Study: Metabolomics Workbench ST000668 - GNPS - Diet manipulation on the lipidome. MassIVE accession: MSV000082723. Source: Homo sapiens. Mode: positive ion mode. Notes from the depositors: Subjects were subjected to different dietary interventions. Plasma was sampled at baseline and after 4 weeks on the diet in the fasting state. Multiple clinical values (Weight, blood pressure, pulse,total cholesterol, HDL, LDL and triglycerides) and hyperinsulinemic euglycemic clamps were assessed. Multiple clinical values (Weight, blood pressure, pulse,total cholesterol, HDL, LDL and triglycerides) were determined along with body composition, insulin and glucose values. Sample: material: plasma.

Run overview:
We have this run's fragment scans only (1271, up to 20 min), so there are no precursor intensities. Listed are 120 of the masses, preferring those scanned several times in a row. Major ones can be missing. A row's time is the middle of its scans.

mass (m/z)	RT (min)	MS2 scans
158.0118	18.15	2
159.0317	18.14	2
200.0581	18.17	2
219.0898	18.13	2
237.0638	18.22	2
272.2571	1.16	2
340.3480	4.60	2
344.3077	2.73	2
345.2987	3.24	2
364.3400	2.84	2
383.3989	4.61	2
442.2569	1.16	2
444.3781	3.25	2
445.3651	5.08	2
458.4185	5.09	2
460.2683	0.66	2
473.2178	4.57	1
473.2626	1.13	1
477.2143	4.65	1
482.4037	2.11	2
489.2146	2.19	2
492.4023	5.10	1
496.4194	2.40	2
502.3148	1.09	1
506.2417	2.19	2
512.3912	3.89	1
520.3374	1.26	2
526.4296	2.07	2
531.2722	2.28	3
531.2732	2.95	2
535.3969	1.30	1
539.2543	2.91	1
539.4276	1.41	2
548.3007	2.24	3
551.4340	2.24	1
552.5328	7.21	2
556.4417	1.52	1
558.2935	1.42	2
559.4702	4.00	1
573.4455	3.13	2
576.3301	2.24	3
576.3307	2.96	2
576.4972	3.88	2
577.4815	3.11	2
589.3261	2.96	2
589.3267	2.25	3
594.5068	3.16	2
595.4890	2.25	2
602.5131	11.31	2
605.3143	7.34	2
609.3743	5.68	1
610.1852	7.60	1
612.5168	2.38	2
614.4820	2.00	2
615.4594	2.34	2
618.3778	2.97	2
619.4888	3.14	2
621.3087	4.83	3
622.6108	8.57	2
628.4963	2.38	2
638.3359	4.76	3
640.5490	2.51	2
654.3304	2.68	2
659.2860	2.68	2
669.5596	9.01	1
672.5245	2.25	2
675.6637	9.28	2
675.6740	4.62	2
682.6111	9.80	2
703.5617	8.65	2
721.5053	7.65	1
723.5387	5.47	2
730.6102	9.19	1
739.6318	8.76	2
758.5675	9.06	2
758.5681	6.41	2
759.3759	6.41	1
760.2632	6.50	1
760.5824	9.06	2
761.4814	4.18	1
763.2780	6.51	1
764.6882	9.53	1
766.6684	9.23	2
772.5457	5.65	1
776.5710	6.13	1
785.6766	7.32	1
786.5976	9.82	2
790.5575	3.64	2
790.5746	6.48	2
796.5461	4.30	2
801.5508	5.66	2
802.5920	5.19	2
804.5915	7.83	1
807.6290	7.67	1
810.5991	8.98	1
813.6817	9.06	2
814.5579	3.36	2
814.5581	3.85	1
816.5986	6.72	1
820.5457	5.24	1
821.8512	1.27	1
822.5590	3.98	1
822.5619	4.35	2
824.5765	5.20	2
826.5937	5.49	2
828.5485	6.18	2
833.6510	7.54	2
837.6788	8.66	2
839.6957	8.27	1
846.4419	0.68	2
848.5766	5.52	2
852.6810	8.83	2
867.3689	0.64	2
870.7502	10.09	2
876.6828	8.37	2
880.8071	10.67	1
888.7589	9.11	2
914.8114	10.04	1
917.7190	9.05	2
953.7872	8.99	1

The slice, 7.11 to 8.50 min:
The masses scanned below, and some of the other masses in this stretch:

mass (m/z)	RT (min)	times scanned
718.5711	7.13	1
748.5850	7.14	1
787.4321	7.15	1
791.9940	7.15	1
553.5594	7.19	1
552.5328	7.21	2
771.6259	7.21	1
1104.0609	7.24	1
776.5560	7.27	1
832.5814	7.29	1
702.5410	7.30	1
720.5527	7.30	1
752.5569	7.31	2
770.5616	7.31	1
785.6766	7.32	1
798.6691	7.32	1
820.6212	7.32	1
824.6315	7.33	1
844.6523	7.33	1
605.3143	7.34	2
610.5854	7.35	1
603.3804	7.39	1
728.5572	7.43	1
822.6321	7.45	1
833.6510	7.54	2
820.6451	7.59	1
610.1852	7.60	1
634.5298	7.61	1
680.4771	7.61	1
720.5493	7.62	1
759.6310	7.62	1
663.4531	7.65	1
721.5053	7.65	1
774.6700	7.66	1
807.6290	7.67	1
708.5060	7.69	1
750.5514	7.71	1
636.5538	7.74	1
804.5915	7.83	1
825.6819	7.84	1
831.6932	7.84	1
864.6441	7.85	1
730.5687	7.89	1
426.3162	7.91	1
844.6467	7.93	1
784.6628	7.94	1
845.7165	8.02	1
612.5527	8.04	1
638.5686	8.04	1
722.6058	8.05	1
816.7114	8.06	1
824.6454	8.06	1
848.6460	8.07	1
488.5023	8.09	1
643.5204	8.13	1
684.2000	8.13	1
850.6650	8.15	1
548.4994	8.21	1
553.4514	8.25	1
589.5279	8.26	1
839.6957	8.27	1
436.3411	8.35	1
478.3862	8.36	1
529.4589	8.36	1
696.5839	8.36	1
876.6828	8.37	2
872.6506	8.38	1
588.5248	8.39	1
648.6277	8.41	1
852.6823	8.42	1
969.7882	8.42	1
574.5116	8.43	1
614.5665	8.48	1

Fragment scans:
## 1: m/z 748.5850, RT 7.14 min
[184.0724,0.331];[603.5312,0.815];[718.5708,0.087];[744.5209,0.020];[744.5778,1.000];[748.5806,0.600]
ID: Best ion formula, uncertain: C41H83NO8P+. A better scan would help confirm this.
Fragment ions: 184.0724 = C5H15NO4P+ | 603.5312 = C39H71O4+ | 718.5708 = C40H81NO7P+ (CH2O lost) | 748.5806 = C41H83NO8P+ (precursor)

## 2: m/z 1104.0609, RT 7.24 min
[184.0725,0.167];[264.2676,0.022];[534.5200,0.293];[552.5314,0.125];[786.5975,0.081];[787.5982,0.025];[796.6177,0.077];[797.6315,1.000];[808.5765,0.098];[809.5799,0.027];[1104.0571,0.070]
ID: Composition C70H139N2O6+; not identified further. This ion alone may not settle the call. Some main peaks are unassigned, so the spectrum may be mixed.

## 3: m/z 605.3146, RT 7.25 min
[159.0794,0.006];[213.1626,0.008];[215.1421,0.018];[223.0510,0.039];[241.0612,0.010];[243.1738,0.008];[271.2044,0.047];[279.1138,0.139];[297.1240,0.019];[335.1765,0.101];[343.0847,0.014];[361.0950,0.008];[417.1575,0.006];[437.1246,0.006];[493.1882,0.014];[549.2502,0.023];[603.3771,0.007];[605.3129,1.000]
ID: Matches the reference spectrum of Bis (2,4-di-tert-butylphenyl) pentaerythritol diphosphite. Formula C33H50O6P2, ion [M+H]+, structure CC(C)(C)c1ccc(OP2OCC3(CO2)COP(Oc2ccc(C(C)(C)C)cc2C(C)(C)C)OC3)c(C(C)(C)C)c1.
Fragment ions: 159.0794 = C11H11O+ | 213.1626 = C16H21+ | 215.1421 = C15H19O+ | 223.0510 = C11H12O3P+ | 243.1738 = C17H23O+ | 271.2044 = C19H27O+ | 279.1138 = C15H20O3P+ | 335.1765 = C19H28O3P+ | 605.3129 = C33H51O6P2+ (precursor)

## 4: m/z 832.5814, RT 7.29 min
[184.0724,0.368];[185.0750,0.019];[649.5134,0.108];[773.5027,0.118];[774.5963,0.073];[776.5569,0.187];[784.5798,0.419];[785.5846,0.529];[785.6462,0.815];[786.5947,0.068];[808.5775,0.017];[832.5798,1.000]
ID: Best ion formula, uncertain: C48H83NO8P+.

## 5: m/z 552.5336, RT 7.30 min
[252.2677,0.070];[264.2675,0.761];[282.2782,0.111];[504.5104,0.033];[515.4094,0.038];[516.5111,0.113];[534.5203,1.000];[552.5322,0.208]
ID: [M+H]+ of Cer 18:1;O2/17:0, C35H69NO3 (rule-based lipid annotation).
Fragment ions: 252.2677 = C17H34N+ | 264.2675 = C18H34N+ | 282.2782 = C18H36NO+ | 516.5111 = C35H66NO+ (2 H2O lost) | 534.5203 = C35H68NO2+ (H2O lost) | 552.5322 = C35H70NO3+ (precursor)

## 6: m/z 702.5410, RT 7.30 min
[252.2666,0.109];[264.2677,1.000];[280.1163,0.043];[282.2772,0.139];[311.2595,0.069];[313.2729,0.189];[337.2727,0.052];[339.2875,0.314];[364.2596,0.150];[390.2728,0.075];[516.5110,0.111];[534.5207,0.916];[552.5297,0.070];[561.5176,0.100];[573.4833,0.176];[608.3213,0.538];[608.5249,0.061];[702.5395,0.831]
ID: C39H77NO7P+; most likely C39H76NO7P as [M+H]+. No structure assigned.
Fragment ions: 252.2666 = C17H34N+ | 264.2677 = C18H34N+ | 282.2772 = C18H36NO+ | 313.2729 = C19H37O3+ | 337.2727 = C21H37O3+ | 339.2875 = C21H39O3+ | 364.2596 = C18H39NO4P+ | 516.5110 = C35H66NO+ | 534.5207 = C35H68NO2+ | 573.4833 = C37H65O4+ | 702.5395 = C39H77NO7P+ (precursor)

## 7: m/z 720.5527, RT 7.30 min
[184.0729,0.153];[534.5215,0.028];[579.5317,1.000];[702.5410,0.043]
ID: Composition C39H79NO8P+; not identified further. Likely class: Glycerophospholipids.
Fragment ions: 184.0729 = C5H15NO4P+ | 579.5317 = C37H71O4+ | 702.5410 = C39H77NO7P+ (H2O lost)

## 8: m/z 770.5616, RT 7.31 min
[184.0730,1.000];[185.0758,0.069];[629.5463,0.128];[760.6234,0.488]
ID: Best ion formula, uncertain: C43H81NO8P+. Likely class: Glycerophospholipids.
Fragment ions: 184.0730 = C5H15NO4P+ | 629.5463 = C41H73O4+

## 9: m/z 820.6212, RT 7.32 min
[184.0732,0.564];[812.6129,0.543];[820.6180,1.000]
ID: C48H87NO7P+; most likely C48H86NO7P as [M+H]+. No structure assigned. Likely class: Glycerophospholipids.
Fragment ions: 184.0732 = C5H15NO4P+ | 820.6180 = C48H87NO7P+ (precursor)

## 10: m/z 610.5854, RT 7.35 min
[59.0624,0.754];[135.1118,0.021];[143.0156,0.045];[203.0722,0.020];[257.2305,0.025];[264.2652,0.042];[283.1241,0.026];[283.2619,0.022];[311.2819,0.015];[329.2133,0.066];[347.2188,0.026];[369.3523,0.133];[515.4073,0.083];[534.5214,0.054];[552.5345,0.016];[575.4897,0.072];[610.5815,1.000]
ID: Likely inorganic or metal-containing ion. A better scan would help confirm this.

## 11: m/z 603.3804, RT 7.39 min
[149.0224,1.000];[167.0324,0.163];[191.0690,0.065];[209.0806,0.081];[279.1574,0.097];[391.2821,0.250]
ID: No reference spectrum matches. Tentative formulas, best first: C35H56O6P+ 0.29.

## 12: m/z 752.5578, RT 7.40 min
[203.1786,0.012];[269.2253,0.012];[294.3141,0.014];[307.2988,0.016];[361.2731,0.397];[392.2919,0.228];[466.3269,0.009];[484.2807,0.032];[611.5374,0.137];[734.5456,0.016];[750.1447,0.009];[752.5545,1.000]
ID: Lipid PE O-38:5 (C43H78NO7P, [M+H]+); chains and positions are not fixed.
Fragment ions: 307.2988 = C21H39O+ | 361.2731 = C23H37O3+ | 484.2807 = C25H43NO6P+ | 611.5374 = C41H71O3+ | 734.5456 = C43H77NO6P+ (H2O lost) | 752.5545 = C43H79NO7P+ (precursor)

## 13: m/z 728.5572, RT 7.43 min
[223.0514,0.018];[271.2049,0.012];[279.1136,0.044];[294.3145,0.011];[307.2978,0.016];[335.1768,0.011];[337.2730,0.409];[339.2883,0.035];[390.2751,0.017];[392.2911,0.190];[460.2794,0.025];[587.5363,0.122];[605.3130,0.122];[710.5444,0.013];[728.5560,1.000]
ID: Tentatively the lipid PE O-36:3 (C41H78NO7P, [M+H]+).
Fragment ions: 223.0514 = C11H12O3P+ | 279.1136 = C15H20O3P+ | 337.2730 = C21H37O3+ | 339.2883 = C21H39O3+ | 390.2751 = C20H41NO4P+ | 460.2794 = C23H43NO6P+ | 587.5363 = C39H71O3+ | 728.5560 = C41H79NO7P+ (precursor)

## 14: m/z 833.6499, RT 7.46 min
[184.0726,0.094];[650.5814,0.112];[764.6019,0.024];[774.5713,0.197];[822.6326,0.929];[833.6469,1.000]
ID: Composition C47H91N2NaO6P+; not identified further.

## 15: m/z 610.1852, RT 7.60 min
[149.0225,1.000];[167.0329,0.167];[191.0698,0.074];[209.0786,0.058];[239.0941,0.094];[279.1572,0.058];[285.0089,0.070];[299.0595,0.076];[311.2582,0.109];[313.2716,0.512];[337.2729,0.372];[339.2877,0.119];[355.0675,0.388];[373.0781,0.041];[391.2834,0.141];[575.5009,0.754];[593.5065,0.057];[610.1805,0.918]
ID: Likely siloxane background ion. A better scan would help confirm this.

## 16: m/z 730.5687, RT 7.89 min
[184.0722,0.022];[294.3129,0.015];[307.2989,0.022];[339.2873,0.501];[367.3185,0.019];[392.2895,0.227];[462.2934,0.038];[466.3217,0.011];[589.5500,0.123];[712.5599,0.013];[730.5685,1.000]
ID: Tentatively the lipid PE O-36:2 (C41H80NO7P, [M+H]+).
Fragment ions: 184.0722 = C5H15NO4P+ | 307.2989 = C21H39O+ | 339.2873 = C21H39O3+ | 392.2895 = C20H43NO4P+ | 589.5500 = C39H73O3+ | 730.5685 = C41H81NO7P+ (precursor)

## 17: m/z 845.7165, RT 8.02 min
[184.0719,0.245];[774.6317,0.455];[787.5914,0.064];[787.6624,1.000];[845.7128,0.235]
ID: Tentatively the lipid HexCer 42:1;O3 (C48H93NO9, [M+NH4]+).
Fragment ions: 787.6624 = C46H91O9+ (C2H6N2 lost) | 845.7128 = C48H97N2O9+ (precursor)

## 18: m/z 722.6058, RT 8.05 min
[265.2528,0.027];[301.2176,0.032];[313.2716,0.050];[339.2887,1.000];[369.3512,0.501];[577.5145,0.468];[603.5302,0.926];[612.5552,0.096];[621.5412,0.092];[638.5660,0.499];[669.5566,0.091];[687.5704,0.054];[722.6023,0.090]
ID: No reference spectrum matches. Tentative formulas, best first: C40H85NO7P+ 0.22.

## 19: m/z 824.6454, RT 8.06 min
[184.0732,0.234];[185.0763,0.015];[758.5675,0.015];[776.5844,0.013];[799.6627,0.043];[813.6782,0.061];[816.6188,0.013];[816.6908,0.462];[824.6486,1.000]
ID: Best ion formula, uncertain: C48H91NO7P+.

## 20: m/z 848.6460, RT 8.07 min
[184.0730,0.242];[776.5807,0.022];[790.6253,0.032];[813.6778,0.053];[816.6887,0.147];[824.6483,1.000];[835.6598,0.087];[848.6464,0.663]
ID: Best ion formula, uncertain: C50H91NO7P+.

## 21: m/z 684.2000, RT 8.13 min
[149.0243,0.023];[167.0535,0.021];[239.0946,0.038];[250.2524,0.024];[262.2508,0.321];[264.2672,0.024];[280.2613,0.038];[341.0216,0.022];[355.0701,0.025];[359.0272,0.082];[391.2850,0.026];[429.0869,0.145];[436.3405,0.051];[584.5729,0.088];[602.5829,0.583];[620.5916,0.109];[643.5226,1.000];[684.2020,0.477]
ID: Likely siloxane background ion. A better scan would help confirm this.

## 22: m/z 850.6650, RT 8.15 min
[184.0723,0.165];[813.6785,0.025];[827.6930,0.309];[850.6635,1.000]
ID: Best ion formula, uncertain: C50H93NO7P+.

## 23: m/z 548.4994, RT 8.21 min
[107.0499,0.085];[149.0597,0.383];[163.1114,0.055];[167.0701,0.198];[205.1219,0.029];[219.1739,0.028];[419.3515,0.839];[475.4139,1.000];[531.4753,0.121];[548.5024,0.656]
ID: [M+NH4]+ of C35H62O3; probably Irganox 1076, CCCCCCCCCCCCCCCCCCOC(=O)CCc1cc(C(C)(C)C)c(O)c(C(C)(C)C)c1 or a near isomer. Likely class: Fatty Acyls.
Fragment ions: 107.0499 = C7H7O+ | 149.0597 = C9H9O2+ | 163.1114 = C11H15O+ | 167.0701 = C9H11O3+ | 419.3515 = C27H47O3+ | 475.4139 = C31H55O3+ (C4H11N lost) | 531.4753 = C35H63O3+ (NH3 lost) | 548.5024 = C35H66NO3+ (precursor)

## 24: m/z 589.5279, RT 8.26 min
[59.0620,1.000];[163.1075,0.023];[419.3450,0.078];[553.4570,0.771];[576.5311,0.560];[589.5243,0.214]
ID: Composition C37H69N2O3+; not identified further. This ion alone may not settle the call. Some main peaks are unassigned, so the spectrum may be mixed.

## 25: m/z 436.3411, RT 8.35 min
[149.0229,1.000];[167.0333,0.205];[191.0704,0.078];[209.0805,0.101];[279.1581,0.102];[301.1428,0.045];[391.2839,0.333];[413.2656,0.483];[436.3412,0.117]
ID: C26H46NO4+; most likely C26H42O4 as [M+NH4]+. No structure assigned. Likely class: Benzene and substituted derivatives. A better scan would help confirm this.
Fragment ions: 149.0229 = C8H5O3+ | 167.0333 = C8H7O4+ | 191.0704 = C11H11O3+ | 209.0805 = C11H13O4+ | 279.1581 = C16H23O4+ | 391.2839 = C24H39O4+ (C2H7N lost) | 436.3412 = C26H46NO4+ (precursor)

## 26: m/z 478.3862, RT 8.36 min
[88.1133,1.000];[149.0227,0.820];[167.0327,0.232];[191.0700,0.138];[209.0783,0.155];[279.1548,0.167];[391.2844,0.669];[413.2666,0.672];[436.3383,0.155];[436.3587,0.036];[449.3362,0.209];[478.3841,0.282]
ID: Best ion formula, uncertain: C29H52NO4+. A better scan would help confirm this.

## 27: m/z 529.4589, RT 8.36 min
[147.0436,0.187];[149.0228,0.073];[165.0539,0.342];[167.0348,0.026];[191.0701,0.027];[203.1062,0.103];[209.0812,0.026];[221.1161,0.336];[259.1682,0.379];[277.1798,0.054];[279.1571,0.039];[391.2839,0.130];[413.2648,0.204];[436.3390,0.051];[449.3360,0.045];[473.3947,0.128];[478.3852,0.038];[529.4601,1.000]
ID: Tentatively CCCCCCCCCCCCCCCCCCOC(=O)C=Cc1cc(C(C)(C)C)c(O)c(C(C)(C)C)c1 or a related isomer (C35H60O3, [M+H]+).
Fragment ions: 147.0436 = C9H7O2+ | 149.0228 = C8H5O3+ | 165.0539 = C9H9O3+ | 191.0701 = C11H11O3+ | 203.1062 = C13H15O2+ | 221.1161 = C13H17O3+ | 259.1682 = C17H23O2+ | 277.1798 = C17H25O3+ | 473.3947 = C31H53O3+ (C4H8 lost) | 529.4601 = C35H61O3+ (precursor)

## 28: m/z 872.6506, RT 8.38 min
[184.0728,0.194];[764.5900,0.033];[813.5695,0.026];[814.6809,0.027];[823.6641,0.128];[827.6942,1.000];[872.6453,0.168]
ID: Best ion formula, uncertain: C50H92NNaO7P+. This ion alone may not settle the call. Some main peaks are unassigned, so the spectrum may be mixed.

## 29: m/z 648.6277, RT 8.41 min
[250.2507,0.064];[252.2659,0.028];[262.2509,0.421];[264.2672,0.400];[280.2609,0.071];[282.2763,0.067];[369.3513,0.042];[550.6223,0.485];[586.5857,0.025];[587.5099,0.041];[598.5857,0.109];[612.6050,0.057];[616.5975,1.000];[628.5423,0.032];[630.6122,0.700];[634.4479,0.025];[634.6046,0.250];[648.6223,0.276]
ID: ceramide; Cer 42:2;O2; C42H81NO3; [M+H]+.
Fragment ions: 250.2507 = C17H32N+ | 262.2509 = C18H32N+ | 264.2672 = C18H34N+ | 280.2609 = C18H34NO+ | 612.6050 = C42H78NO+ (2 H2O lost) | 616.5975 = C41H78NO2+ (CH4O lost) | 648.6223 = C42H82NO3+ (precursor)

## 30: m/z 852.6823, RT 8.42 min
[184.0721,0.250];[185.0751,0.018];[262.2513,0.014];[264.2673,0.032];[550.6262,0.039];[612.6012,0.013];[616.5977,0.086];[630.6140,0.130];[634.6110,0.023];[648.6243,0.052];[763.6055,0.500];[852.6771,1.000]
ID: Lipid: PC O-42:4 (C50H94NO7P, [M+H]+).
Fragment ions: 184.0721 = C5H15NO4P+ | 264.2673 = C18H34N+ | 550.6262 = C38H80N+ | 616.5977 = C41H78NO2+ | 630.6140 = C42H80NO2+ | 634.6110 = C41H80NO3+ | 648.6243 = C42H82NO3+ | 852.6771 = C50H95NO7P+ (precursor)

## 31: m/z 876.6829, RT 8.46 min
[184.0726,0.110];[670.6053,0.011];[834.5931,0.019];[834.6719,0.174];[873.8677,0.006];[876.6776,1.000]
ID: Lipid: PC O-44:6 (C52H94NO7P, [M+H]+).
Fragment ions: 184.0726 = C5H15NO4P+ | 834.6719 = C50H93NO6P+ (C2H2O lost) | 876.6776 = C52H95NO7P+ (precursor)

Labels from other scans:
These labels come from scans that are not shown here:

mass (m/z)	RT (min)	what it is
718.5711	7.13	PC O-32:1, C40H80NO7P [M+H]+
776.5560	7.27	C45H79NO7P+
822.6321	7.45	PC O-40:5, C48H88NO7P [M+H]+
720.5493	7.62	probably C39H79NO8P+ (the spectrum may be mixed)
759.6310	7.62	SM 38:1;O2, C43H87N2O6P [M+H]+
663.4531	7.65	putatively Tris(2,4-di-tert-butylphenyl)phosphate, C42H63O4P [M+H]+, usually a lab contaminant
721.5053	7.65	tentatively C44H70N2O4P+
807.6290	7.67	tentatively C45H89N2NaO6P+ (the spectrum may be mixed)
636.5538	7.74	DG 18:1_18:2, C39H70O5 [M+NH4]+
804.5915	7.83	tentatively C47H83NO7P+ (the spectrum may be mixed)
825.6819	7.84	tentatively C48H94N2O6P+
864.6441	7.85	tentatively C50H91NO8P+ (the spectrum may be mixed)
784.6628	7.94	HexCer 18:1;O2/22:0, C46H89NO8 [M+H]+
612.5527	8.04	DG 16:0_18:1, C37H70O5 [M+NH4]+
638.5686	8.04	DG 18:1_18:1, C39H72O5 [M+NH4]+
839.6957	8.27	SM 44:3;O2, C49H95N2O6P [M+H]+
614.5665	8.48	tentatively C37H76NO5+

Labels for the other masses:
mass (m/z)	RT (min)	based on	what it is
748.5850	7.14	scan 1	tentatively C41H83NO8P+
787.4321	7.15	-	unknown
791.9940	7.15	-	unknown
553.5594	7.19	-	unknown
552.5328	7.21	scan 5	Cer 18:1;O2/17:0, C35H69NO3 [M+H]+
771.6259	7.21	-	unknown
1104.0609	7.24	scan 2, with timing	probably [2M+H]+ of the molecule that gives 552.5328 (Cer 18:1;O2/17:0)
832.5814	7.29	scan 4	tentatively C48H83NO8P+
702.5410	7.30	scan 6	probably C39H76NO7P [M+H]+
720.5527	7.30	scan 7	C39H79NO8P+
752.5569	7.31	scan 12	PE O-38:5, C43H78NO7P [M+H]+
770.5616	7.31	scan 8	tentatively C43H81NO8P+
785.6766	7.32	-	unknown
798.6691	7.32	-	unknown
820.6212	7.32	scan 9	probably C48H86NO7P [M+H]+
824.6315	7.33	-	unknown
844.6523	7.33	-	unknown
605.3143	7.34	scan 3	putatively Bis (2,4-di-tert-butylphenyl) pentaerythritol diphosphite, C33H50O6P2 [M+H]+, usually a lab contaminant
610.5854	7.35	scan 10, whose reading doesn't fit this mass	unknown
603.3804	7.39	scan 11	unknown
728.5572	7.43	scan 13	tentatively PE O-36:3, C41H78NO7P [M+H]+
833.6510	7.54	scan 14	probably C47H91N2NaO6P+
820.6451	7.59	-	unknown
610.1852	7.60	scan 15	probably a siloxane background ion
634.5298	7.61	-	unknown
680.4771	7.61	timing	probably [M+NH4]+ of the molecule that gives 663.4531 (putatively Tris(2,4-di-tert-butylphenyl)phosphate), usually a lab contaminant
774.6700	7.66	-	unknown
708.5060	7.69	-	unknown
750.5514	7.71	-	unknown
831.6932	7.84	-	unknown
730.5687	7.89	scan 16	tentatively PE O-36:2, C41H80NO7P [M+H]+
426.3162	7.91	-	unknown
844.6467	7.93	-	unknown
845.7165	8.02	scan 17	tentatively HexCer 42:1;O3, C48H93NO9 [M+NH4]+
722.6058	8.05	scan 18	unknown
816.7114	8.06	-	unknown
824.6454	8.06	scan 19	tentatively C48H91NO7P+
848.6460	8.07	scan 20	tentatively C50H91NO7P+
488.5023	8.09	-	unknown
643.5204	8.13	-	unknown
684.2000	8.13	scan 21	probably a siloxane background ion
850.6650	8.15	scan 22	tentatively C50H93NO7P+
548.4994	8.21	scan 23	likely Irganox 1076 or an isomer, C35H62O3 [M+NH4]+, usually a lab contaminant
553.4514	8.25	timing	probably [M+Na]+ of the molecule that gives 548.4994 (likely Irganox 1076 or an isomer), usually a lab contaminant
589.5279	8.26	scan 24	probably C37H69N2O3+ (the spectrum may be mixed)
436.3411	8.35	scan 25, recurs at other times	probably C26H42O4 [M+NH4]+ (perhaps background, or a peak's tail)
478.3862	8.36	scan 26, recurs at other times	tentatively C29H52NO4+ (perhaps background, or a peak's tail)
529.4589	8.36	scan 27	tentatively CCCCCCCCCCCCCCCCCCOC(=O)C=Cc1cc(C(C)(C)C)c(O)c(C(C)(C)C)c1 or an isomer, C35H60O3 [M+H]+, usually a lab contaminant
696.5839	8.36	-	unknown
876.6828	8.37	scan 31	PC O-44:6, C52H94NO7P [M+H]+
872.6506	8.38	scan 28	tentatively C50H92NNaO7P+ (the spectrum may be mixed)
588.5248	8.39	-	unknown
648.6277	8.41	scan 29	Cer 42:2;O2, C42H81NO3 [M+H]+
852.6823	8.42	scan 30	PC O-42:4, C50H94NO7P [M+H]+
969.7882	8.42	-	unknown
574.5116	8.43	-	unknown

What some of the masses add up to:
- At 7.21 min, 2 masses probably come from one molecule, Cer 18:1;O2/17:0 (C35H69NO3): 552.5328 [M+H]+ and 1104.0609 [2M+H]+.
- At 7.65 min, 2 masses probably come from one molecule, putatively Tris(2,4-di-tert-butylphenyl)phosphate (C42H63O4P), usually a lab contaminant: 663.4531 [M+H]+ and 680.4771 [M+NH4]+.
- At 8.21 min, 2 masses probably come from one molecule, likely Irganox 1076 or an isomer (C35H62O3), usually a lab contaminant: 548.4994 [M+NH4]+ and 553.4514 [M+Na]+.